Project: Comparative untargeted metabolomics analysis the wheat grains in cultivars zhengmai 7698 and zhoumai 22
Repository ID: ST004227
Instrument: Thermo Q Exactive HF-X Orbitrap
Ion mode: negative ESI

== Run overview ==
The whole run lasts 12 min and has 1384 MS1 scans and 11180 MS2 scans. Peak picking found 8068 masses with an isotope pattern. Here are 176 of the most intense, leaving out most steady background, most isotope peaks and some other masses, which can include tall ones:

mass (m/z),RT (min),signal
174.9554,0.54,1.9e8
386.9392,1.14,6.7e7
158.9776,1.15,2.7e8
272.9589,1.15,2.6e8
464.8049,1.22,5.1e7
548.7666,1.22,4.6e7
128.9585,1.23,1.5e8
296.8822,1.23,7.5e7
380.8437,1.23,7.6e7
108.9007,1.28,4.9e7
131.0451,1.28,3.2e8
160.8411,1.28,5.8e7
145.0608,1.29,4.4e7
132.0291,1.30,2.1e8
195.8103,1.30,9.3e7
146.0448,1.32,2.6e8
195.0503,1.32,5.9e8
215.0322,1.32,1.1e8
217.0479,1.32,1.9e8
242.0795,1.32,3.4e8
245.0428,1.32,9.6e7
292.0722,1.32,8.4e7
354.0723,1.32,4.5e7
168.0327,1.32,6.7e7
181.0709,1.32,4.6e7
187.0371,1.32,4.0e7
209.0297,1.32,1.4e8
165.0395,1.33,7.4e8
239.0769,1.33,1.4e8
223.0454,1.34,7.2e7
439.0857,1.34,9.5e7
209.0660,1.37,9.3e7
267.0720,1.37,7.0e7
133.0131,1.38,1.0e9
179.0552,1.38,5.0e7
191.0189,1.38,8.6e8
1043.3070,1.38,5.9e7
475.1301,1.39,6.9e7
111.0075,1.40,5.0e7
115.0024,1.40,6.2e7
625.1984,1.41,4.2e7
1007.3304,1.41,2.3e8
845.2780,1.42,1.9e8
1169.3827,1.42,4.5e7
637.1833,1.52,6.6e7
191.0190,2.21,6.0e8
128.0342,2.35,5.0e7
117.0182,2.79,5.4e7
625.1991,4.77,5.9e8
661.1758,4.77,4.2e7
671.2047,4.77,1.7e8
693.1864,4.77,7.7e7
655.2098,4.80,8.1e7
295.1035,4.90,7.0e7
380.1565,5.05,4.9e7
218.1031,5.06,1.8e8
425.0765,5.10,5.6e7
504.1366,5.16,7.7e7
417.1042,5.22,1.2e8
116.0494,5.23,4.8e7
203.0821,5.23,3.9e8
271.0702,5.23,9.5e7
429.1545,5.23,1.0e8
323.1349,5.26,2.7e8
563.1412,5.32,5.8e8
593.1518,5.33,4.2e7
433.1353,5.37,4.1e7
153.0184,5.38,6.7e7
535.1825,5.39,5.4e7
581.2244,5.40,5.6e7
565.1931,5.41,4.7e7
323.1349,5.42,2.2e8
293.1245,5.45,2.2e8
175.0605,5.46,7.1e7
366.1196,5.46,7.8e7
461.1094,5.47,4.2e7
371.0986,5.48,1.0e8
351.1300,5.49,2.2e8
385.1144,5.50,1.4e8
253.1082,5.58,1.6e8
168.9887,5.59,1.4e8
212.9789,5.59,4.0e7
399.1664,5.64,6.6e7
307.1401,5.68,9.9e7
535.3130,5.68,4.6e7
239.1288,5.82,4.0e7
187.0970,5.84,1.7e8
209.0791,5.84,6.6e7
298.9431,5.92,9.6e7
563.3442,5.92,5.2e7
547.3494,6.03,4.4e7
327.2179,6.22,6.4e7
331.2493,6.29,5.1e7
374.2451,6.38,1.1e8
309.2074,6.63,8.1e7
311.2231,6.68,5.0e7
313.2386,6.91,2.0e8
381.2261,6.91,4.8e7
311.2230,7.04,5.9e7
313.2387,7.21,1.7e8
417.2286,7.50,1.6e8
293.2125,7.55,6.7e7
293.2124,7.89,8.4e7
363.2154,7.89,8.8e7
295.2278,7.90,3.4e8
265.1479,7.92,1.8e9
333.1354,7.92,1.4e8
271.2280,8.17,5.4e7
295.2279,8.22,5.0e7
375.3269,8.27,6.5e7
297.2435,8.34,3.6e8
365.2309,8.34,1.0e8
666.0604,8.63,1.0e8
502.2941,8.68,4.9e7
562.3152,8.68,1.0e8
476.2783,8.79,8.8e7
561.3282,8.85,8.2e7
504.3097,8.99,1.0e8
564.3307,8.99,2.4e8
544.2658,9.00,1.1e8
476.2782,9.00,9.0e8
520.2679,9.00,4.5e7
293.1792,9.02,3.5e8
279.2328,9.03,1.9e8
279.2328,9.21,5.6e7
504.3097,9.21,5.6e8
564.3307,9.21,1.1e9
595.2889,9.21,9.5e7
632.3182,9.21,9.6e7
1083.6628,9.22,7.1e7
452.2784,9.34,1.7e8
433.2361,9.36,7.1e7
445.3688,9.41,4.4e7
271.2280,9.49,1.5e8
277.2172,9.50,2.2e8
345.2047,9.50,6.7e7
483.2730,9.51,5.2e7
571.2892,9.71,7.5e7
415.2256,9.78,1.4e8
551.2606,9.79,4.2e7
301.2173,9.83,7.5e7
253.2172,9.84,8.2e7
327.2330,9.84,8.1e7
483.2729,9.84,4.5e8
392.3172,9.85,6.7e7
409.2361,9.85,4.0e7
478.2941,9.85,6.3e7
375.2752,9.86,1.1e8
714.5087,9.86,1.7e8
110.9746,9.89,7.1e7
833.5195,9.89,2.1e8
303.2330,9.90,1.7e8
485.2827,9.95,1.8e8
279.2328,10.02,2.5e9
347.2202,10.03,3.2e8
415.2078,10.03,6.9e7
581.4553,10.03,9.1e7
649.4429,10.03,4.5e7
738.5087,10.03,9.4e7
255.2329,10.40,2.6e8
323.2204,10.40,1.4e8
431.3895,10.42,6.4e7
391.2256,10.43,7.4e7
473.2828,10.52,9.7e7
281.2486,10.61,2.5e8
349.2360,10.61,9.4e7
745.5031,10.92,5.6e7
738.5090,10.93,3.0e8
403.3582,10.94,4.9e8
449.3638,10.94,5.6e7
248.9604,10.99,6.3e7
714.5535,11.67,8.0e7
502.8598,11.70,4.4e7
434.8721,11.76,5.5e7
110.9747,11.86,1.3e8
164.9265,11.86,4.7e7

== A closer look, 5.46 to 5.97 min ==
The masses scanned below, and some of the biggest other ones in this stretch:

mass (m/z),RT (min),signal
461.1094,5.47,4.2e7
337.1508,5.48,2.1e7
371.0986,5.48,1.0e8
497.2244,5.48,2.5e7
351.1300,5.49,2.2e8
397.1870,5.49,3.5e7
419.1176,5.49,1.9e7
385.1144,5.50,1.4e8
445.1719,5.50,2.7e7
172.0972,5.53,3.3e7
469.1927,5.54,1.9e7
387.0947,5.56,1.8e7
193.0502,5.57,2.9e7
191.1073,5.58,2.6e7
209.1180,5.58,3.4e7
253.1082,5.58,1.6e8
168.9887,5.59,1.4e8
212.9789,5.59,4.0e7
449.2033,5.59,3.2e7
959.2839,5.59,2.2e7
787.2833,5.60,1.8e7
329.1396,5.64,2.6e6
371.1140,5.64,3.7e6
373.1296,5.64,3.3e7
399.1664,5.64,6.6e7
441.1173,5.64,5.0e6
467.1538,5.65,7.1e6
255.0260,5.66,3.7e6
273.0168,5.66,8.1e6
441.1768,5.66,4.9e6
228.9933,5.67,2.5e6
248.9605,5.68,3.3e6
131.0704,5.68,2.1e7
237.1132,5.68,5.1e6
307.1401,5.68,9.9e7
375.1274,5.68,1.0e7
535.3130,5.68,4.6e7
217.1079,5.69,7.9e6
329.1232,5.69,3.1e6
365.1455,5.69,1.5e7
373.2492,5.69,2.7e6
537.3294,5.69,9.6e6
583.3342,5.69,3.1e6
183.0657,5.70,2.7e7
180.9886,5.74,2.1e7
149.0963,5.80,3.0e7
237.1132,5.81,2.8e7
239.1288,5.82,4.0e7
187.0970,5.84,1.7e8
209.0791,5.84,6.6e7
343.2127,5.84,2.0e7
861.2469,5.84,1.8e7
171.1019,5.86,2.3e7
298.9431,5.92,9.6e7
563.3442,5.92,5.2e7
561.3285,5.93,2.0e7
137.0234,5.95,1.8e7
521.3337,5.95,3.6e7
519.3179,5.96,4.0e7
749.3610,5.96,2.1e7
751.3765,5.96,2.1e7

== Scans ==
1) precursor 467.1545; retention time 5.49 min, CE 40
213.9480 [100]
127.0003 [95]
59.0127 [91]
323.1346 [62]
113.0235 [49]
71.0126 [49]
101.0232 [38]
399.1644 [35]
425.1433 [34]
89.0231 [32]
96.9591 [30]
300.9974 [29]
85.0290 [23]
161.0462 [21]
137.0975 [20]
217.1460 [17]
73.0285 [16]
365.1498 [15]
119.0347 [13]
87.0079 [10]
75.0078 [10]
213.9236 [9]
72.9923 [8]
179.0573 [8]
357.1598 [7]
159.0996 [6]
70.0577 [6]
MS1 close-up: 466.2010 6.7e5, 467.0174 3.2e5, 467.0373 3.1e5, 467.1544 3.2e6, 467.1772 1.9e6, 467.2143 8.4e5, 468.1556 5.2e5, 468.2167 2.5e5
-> Tentative composition C20H28NaO11-. This ion alone may not settle the call. The spectrum may be mixed.
Assigned peaks:
  59.0127 C2H3O2-
  71.0126 C3H3O2-
  72.9923 C2HO3-
  73.0285 C3H5O2-
  75.0078 C2H3O3-
  85.0290 C4H5O2-
  87.0079 C3H3O3-
  89.0231 C3H5O3-
  101.0232 C4H5O3-
  113.0235 C5H5O3-
  119.0347 C4H7O4-
  127.0003 C3H4NaO4-
  399.1644 C19H27O9- (loss of CHNaO2)
  425.1433 C20H25O10-

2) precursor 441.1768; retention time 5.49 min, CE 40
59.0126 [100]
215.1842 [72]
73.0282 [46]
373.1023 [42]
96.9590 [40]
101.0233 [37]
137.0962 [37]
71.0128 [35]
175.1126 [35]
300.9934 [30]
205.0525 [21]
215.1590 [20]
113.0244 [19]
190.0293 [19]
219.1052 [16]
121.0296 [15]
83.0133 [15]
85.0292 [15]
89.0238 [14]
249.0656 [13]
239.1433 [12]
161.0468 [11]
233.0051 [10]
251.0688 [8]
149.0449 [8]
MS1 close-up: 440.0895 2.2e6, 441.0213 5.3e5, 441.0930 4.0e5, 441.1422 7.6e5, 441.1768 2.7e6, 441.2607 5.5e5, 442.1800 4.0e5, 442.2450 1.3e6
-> No confident match or formula. The spectrum may be mixed.

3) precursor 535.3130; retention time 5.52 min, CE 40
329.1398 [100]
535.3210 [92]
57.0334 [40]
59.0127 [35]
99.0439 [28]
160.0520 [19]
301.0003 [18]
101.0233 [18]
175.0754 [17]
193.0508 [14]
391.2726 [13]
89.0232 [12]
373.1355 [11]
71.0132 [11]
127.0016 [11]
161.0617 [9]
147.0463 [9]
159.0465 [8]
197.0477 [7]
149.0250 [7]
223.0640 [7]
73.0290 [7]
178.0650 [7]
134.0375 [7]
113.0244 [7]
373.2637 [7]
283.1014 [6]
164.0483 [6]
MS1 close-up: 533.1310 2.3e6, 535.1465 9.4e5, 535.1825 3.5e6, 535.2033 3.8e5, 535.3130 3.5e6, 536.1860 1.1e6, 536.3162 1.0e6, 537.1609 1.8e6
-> Not annotated. The spectrum may be mixed.

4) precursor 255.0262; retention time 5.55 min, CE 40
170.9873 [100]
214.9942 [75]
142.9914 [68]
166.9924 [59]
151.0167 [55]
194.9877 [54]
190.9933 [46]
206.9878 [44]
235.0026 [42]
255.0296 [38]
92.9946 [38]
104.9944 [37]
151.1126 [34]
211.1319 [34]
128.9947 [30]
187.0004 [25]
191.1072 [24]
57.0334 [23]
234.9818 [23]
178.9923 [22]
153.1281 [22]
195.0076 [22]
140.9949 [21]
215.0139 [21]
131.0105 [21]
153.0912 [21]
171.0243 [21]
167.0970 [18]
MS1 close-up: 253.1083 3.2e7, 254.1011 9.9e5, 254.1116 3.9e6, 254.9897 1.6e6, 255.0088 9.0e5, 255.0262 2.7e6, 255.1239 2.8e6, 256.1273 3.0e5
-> Unassigned. The spectrum may be mixed.

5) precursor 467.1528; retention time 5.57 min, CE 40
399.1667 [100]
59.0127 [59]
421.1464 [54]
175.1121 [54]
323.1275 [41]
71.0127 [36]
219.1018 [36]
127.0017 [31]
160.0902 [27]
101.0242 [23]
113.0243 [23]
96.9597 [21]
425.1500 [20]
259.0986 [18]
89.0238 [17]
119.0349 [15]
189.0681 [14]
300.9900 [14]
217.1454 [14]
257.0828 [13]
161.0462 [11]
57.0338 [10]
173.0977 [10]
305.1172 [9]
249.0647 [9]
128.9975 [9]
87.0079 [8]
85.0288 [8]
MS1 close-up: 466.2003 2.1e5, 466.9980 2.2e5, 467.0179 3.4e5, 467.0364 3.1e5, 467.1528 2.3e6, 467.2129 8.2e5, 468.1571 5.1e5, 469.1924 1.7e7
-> Composition C20H28NaO11-; not identified further. This ion alone may not settle the call.
Assigned peaks:
  57.0338 C3H5O-
  59.0127 C2H3O2-
  71.0127 C3H3O2-
  85.0288 C4H5O2-
  87.0079 C3H3O3-
  89.0238 C3H5O3-
  101.0242 C4H5O3-
  113.0243 C5H5O3-
  119.0349 C4H7O4-
  175.1121 C12H15O-
  219.1018 C13H15O3-
  421.1464 C19H26NaO9- (loss of CH2O2)

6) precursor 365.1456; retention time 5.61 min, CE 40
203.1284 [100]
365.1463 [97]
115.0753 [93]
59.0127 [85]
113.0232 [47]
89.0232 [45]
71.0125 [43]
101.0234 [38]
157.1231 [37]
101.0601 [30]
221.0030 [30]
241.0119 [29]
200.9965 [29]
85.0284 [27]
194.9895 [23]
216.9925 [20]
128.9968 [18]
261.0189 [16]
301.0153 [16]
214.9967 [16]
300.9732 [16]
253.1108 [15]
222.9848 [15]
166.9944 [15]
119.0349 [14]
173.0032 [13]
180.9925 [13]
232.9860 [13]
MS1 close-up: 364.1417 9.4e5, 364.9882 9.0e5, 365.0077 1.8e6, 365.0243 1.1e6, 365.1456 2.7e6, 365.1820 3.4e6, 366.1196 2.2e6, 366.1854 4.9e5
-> Tentative composition C15H25O10-. The spectrum may be mixed.
Assigned peaks:
  59.0127 C2H3O2-
  71.0125 C3H3O2-
  85.0284 C4H5O2-
  89.0232 C3H5O3-
  101.0234 C4H5O3-
  101.0601 C5H9O2-
  113.0232 C5H5O3-
  115.0753 C6H11O2-
  119.0349 C4H7O4-
  157.1231 C9H17O2-
  203.1284 C10H19O4-
  365.1463 precursor

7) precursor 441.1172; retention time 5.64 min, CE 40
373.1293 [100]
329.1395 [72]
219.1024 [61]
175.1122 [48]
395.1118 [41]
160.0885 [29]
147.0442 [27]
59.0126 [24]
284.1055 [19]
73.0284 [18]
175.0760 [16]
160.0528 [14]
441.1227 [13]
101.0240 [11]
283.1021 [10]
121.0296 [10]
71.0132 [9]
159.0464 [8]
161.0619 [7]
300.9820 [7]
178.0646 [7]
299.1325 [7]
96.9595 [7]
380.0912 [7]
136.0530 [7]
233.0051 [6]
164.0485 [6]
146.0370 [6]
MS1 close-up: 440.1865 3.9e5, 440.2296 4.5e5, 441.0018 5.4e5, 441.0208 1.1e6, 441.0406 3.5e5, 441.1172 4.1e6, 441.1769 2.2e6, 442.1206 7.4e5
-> Composition C21H20F3O7-; not identified further. This ion alone may not settle the call. The spectrum may be mixed.
Assigned peaks:
  59.0126 C2H3O2-
  71.0132 C3H3O2-
  73.0284 C3H5O2-
  101.0240 C4H5O3-
  147.0442 C9H7O2-
  159.0464 C4H9F2O4-
  219.1024 C10H16FO4-
  233.0051 C9H4F3O4-

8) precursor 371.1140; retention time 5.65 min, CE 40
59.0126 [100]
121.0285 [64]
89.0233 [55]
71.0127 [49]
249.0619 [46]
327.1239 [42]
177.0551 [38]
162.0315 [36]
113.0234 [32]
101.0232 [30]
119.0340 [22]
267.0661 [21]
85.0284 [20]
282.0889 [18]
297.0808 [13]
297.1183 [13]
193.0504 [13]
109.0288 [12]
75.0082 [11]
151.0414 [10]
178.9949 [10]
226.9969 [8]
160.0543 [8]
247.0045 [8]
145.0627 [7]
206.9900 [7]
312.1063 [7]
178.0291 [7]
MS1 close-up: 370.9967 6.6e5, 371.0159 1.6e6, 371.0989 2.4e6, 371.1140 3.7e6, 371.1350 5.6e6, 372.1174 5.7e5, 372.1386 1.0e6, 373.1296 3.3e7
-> Tentative composition C20H19O7-. This ion alone may not settle the call. The spectrum may be mixed.
Assigned peaks:
  59.0126 C2H3O2-
  71.0127 C3H3O2-
  75.0082 C2H3O3-
  85.0284 C4H5O2-
  89.0233 C3H5O3-
  101.0232 C4H5O3-
  109.0288 C6H5O2-
  113.0234 C5H5O3-
  119.0340 C4H7O4-
  121.0285 C7H5O2-
  162.0315 C9H6O3-•
  177.0551 C10H9O3-
  282.0889 C17H14O4-•

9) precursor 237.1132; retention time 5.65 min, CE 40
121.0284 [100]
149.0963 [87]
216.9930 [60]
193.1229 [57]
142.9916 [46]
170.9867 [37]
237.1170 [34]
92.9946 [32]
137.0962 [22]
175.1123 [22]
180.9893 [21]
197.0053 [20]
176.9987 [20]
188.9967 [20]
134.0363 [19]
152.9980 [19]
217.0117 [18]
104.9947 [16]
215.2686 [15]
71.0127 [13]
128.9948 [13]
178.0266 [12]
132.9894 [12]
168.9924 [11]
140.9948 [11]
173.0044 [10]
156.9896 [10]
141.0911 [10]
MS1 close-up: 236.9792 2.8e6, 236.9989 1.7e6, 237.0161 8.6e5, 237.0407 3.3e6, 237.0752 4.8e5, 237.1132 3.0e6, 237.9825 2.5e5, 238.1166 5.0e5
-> Tentative composition C13H17O4-. The spectrum may be mixed.

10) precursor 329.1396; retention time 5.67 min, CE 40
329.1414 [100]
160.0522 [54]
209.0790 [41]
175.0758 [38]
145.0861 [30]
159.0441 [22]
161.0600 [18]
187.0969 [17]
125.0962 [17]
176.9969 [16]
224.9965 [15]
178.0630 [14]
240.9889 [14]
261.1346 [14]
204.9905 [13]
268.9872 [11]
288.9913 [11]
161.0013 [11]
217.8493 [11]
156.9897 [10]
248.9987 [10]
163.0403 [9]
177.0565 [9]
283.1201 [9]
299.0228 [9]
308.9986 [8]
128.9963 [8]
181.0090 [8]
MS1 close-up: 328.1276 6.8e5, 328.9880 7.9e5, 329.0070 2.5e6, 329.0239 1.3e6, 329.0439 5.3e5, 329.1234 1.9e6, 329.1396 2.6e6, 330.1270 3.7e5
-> Unknown. The spectrum may be mixed.

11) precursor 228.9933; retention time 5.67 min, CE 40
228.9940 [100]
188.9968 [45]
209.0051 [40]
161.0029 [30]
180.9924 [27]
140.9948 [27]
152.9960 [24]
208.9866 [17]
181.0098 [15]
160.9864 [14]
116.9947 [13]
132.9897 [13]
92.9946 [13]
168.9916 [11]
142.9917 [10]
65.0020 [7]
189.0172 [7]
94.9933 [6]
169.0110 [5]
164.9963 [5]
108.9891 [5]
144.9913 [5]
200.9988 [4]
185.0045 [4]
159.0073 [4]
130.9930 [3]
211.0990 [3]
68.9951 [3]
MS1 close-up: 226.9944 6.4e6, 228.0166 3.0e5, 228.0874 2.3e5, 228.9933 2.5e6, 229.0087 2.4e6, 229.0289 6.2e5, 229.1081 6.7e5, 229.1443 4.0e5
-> Losses from the precursor: HF to 208.9866. The spectrum may be mixed.

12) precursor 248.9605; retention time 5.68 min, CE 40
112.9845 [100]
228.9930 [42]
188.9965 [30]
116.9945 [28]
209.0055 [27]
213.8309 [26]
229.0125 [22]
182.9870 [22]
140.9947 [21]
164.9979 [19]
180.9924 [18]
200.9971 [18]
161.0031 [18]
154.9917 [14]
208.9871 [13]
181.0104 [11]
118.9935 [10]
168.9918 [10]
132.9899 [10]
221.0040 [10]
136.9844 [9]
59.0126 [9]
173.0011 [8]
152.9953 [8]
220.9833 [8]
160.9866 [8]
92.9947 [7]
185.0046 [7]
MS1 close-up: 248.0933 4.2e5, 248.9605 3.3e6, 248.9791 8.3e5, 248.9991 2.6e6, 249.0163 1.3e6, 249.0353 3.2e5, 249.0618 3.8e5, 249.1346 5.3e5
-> Unknown. The spectrum may be mixed.

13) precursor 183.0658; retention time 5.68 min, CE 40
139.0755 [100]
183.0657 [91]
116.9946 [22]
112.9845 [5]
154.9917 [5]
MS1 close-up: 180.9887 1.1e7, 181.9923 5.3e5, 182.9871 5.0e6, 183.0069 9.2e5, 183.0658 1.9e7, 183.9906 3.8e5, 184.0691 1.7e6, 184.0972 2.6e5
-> Tentative formulas, best first: C9H11O4-, score 0.59. The first would be C9H12O4 as [M-H]-. Losses from the precursor: CO2 to 139.0755.

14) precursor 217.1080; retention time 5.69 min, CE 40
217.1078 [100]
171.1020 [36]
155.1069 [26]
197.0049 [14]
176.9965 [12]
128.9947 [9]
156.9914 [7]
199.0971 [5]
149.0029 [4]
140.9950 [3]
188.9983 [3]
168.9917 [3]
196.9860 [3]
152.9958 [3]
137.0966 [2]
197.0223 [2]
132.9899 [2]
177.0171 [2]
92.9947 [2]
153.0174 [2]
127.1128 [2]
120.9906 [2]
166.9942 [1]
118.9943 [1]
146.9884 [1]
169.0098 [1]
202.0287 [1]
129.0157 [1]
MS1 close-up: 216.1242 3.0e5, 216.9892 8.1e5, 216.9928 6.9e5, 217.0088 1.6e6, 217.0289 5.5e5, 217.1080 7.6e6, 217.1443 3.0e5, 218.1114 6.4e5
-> Composition C10H17O5-; not identified further.
Assigned peaks:
  127.1128 C8H15O- (loss of C2H2O4)
  137.0966 C9H13O- (loss of CH4O4)
  155.1069 C9H15O2- (loss of CH2O3)
  171.1020 C9H15O3- (loss of CH2O2)
  199.0971 C10H15O4- (loss of H2O)
  217.1078 precursor

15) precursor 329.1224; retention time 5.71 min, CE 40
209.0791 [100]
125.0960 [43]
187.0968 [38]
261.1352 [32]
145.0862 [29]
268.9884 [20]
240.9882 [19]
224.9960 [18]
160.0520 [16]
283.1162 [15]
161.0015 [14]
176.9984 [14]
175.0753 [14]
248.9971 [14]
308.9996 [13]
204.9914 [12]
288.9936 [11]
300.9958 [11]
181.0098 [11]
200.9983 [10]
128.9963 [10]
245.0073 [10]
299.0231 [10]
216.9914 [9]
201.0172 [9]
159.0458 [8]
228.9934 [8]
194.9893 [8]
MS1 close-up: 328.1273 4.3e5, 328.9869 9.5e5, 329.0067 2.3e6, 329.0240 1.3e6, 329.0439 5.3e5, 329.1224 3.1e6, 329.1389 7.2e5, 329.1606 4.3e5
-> Composition C13H22NaO8-; not identified further. This ion alone may not settle the call.
Assigned peaks:
  125.0960 C8H13O-
  145.0862 C7H13O3-
  160.0520 C10H8O2-•
  175.0753 C11H11O2-
  181.0098 C6H6NaO5-
  187.0968 C9H15O4-
  209.0791 C9H14NaO4-

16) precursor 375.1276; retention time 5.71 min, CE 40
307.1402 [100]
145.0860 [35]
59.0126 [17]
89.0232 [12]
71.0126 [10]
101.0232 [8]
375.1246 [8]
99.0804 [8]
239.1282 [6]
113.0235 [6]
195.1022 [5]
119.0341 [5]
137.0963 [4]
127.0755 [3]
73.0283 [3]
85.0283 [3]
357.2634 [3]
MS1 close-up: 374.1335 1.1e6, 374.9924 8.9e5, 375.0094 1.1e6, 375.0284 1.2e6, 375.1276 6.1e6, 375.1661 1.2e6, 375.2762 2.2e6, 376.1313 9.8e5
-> Tentative composition C14H24NaO10-. This ion alone may not settle the call. The spectrum may be mixed.

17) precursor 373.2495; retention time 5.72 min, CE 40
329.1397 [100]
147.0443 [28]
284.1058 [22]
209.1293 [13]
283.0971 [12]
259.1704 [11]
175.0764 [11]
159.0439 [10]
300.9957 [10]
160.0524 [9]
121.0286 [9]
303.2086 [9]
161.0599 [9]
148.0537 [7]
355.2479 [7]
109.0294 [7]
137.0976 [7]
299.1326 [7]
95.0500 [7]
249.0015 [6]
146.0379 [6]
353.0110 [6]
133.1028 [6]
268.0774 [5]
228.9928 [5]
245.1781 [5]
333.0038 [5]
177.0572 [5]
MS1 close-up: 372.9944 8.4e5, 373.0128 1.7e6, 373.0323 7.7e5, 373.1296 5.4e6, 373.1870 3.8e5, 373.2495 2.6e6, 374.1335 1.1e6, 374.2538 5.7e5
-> Unassigned. The spectrum may be mixed.

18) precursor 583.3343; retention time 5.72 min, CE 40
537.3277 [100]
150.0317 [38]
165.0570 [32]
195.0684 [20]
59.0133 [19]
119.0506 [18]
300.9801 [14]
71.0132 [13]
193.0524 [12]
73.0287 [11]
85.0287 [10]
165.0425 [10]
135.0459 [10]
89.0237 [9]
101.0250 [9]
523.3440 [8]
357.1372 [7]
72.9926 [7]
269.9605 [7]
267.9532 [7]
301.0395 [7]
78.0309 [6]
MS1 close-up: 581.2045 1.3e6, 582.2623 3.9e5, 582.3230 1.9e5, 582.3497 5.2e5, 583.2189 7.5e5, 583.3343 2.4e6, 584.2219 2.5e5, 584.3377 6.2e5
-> Composition C27H51O13-; not identified further.

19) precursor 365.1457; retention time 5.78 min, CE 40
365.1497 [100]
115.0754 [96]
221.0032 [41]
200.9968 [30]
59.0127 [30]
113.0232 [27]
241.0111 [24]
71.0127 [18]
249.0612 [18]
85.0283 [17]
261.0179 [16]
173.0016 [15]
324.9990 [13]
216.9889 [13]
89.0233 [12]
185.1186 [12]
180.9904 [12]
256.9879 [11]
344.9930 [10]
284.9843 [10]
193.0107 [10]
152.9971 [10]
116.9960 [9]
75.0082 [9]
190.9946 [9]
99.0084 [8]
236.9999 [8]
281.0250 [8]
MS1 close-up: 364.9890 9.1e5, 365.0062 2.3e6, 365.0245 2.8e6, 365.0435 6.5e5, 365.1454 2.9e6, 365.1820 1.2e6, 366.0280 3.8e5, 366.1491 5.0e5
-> No annotation. The spectrum may be mixed.

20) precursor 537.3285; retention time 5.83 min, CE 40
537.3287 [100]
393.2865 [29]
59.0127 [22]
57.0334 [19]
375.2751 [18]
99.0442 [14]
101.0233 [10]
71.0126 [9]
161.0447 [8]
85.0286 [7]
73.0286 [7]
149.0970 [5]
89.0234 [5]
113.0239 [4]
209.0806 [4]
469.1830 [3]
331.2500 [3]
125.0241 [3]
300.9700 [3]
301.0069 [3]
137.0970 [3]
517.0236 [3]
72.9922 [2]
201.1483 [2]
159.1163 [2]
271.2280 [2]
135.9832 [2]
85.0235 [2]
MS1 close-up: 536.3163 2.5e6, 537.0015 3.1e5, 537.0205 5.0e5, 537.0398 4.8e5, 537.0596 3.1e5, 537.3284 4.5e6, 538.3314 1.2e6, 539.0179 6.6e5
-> Unassigned.

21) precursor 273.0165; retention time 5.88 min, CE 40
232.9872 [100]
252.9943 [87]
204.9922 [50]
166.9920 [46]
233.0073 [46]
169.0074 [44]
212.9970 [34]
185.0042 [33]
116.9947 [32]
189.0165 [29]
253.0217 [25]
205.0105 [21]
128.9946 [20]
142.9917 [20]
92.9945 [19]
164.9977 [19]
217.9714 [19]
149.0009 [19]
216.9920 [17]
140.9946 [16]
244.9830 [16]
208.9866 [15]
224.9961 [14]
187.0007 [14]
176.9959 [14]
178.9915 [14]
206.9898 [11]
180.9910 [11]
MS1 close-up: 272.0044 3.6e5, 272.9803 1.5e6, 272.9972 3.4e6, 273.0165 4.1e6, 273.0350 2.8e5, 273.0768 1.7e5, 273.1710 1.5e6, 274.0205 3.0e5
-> No annotation. The spectrum may be mixed.

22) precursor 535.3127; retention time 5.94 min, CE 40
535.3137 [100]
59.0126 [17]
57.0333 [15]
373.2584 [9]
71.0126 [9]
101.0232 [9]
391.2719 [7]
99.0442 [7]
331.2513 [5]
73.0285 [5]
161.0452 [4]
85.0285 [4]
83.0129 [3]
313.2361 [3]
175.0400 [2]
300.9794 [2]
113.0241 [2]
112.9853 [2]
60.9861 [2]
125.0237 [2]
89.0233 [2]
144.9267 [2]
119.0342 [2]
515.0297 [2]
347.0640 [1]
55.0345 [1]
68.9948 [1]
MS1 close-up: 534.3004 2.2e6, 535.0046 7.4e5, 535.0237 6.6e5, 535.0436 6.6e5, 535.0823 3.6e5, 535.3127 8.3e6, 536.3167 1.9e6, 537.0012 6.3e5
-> Losses from the precursor: C6H10O5 to 373.2584.

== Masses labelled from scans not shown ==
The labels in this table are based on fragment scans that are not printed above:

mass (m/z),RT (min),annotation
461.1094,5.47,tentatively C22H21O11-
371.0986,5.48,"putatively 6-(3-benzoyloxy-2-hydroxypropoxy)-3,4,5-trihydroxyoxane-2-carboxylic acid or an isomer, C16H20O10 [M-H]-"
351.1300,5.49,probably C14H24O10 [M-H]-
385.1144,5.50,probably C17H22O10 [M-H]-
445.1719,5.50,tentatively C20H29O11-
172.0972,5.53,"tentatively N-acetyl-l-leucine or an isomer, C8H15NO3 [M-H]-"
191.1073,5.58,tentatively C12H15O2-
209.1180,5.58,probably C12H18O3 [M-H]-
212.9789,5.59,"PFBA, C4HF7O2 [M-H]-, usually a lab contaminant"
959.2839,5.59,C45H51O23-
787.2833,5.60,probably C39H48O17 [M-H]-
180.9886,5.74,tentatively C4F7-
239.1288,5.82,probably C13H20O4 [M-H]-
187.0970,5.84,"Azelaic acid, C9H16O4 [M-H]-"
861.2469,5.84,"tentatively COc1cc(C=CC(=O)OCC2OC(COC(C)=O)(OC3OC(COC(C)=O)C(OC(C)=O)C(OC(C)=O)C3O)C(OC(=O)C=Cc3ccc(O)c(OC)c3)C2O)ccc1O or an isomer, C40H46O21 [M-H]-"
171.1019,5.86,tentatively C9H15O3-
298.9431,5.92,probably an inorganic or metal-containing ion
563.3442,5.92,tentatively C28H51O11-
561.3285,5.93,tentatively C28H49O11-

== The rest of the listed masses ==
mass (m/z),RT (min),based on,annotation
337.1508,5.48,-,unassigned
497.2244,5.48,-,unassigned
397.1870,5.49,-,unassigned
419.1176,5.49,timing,probably [M-H+HCOONa]- of the molecule that gives 351.1300 (C14H24O10)
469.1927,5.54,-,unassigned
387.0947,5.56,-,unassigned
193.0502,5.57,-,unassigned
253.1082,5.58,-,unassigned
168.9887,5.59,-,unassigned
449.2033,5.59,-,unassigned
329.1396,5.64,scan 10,unassigned
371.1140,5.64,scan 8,tentatively C20H19O7- (the spectrum may be mixed)
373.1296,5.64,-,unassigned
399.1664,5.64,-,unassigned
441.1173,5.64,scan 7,probably C21H20F3O7- (the spectrum may be mixed)
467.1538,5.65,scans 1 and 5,tentatively C20H28NaO11- (the spectrum may be mixed)
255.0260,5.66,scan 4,unassigned
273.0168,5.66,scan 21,unassigned
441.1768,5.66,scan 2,unassigned
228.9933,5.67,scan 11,unassigned
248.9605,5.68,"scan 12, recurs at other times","unassigned (perhaps background, or a peak's tail)"
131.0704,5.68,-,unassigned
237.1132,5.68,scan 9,tentatively C13H17O4- (the spectrum may be mixed)
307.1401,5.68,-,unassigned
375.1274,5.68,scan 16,tentatively C14H24NaO10- (the spectrum may be mixed)
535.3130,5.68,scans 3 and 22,unassigned
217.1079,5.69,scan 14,C10H17O5-
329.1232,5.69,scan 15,probably C13H22NaO8-
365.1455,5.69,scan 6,tentatively C15H25O10- (the spectrum may be mixed)
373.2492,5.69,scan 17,unassigned
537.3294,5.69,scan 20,unassigned
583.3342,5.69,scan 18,probably C27H51O13-
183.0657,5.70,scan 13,unassigned
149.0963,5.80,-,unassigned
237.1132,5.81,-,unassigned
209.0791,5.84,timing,probably [M+Na-2H]- of the molecule that gives 187.0970 (Azelaic acid)
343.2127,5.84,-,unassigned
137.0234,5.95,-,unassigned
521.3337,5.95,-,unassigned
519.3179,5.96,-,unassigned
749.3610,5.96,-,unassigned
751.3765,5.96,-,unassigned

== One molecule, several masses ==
- At 5.49 min, 2 masses probably come from one molecule, C14H24O10: 351.1300 [M-H]- and 419.1176 [M-H+HCOONa]-.
- At 5.84 min, 2 masses probably come from one molecule, Azelaic acid (C9H16O4): 187.0970 [M-H]- and 209.0791 [M+Na-2H]-.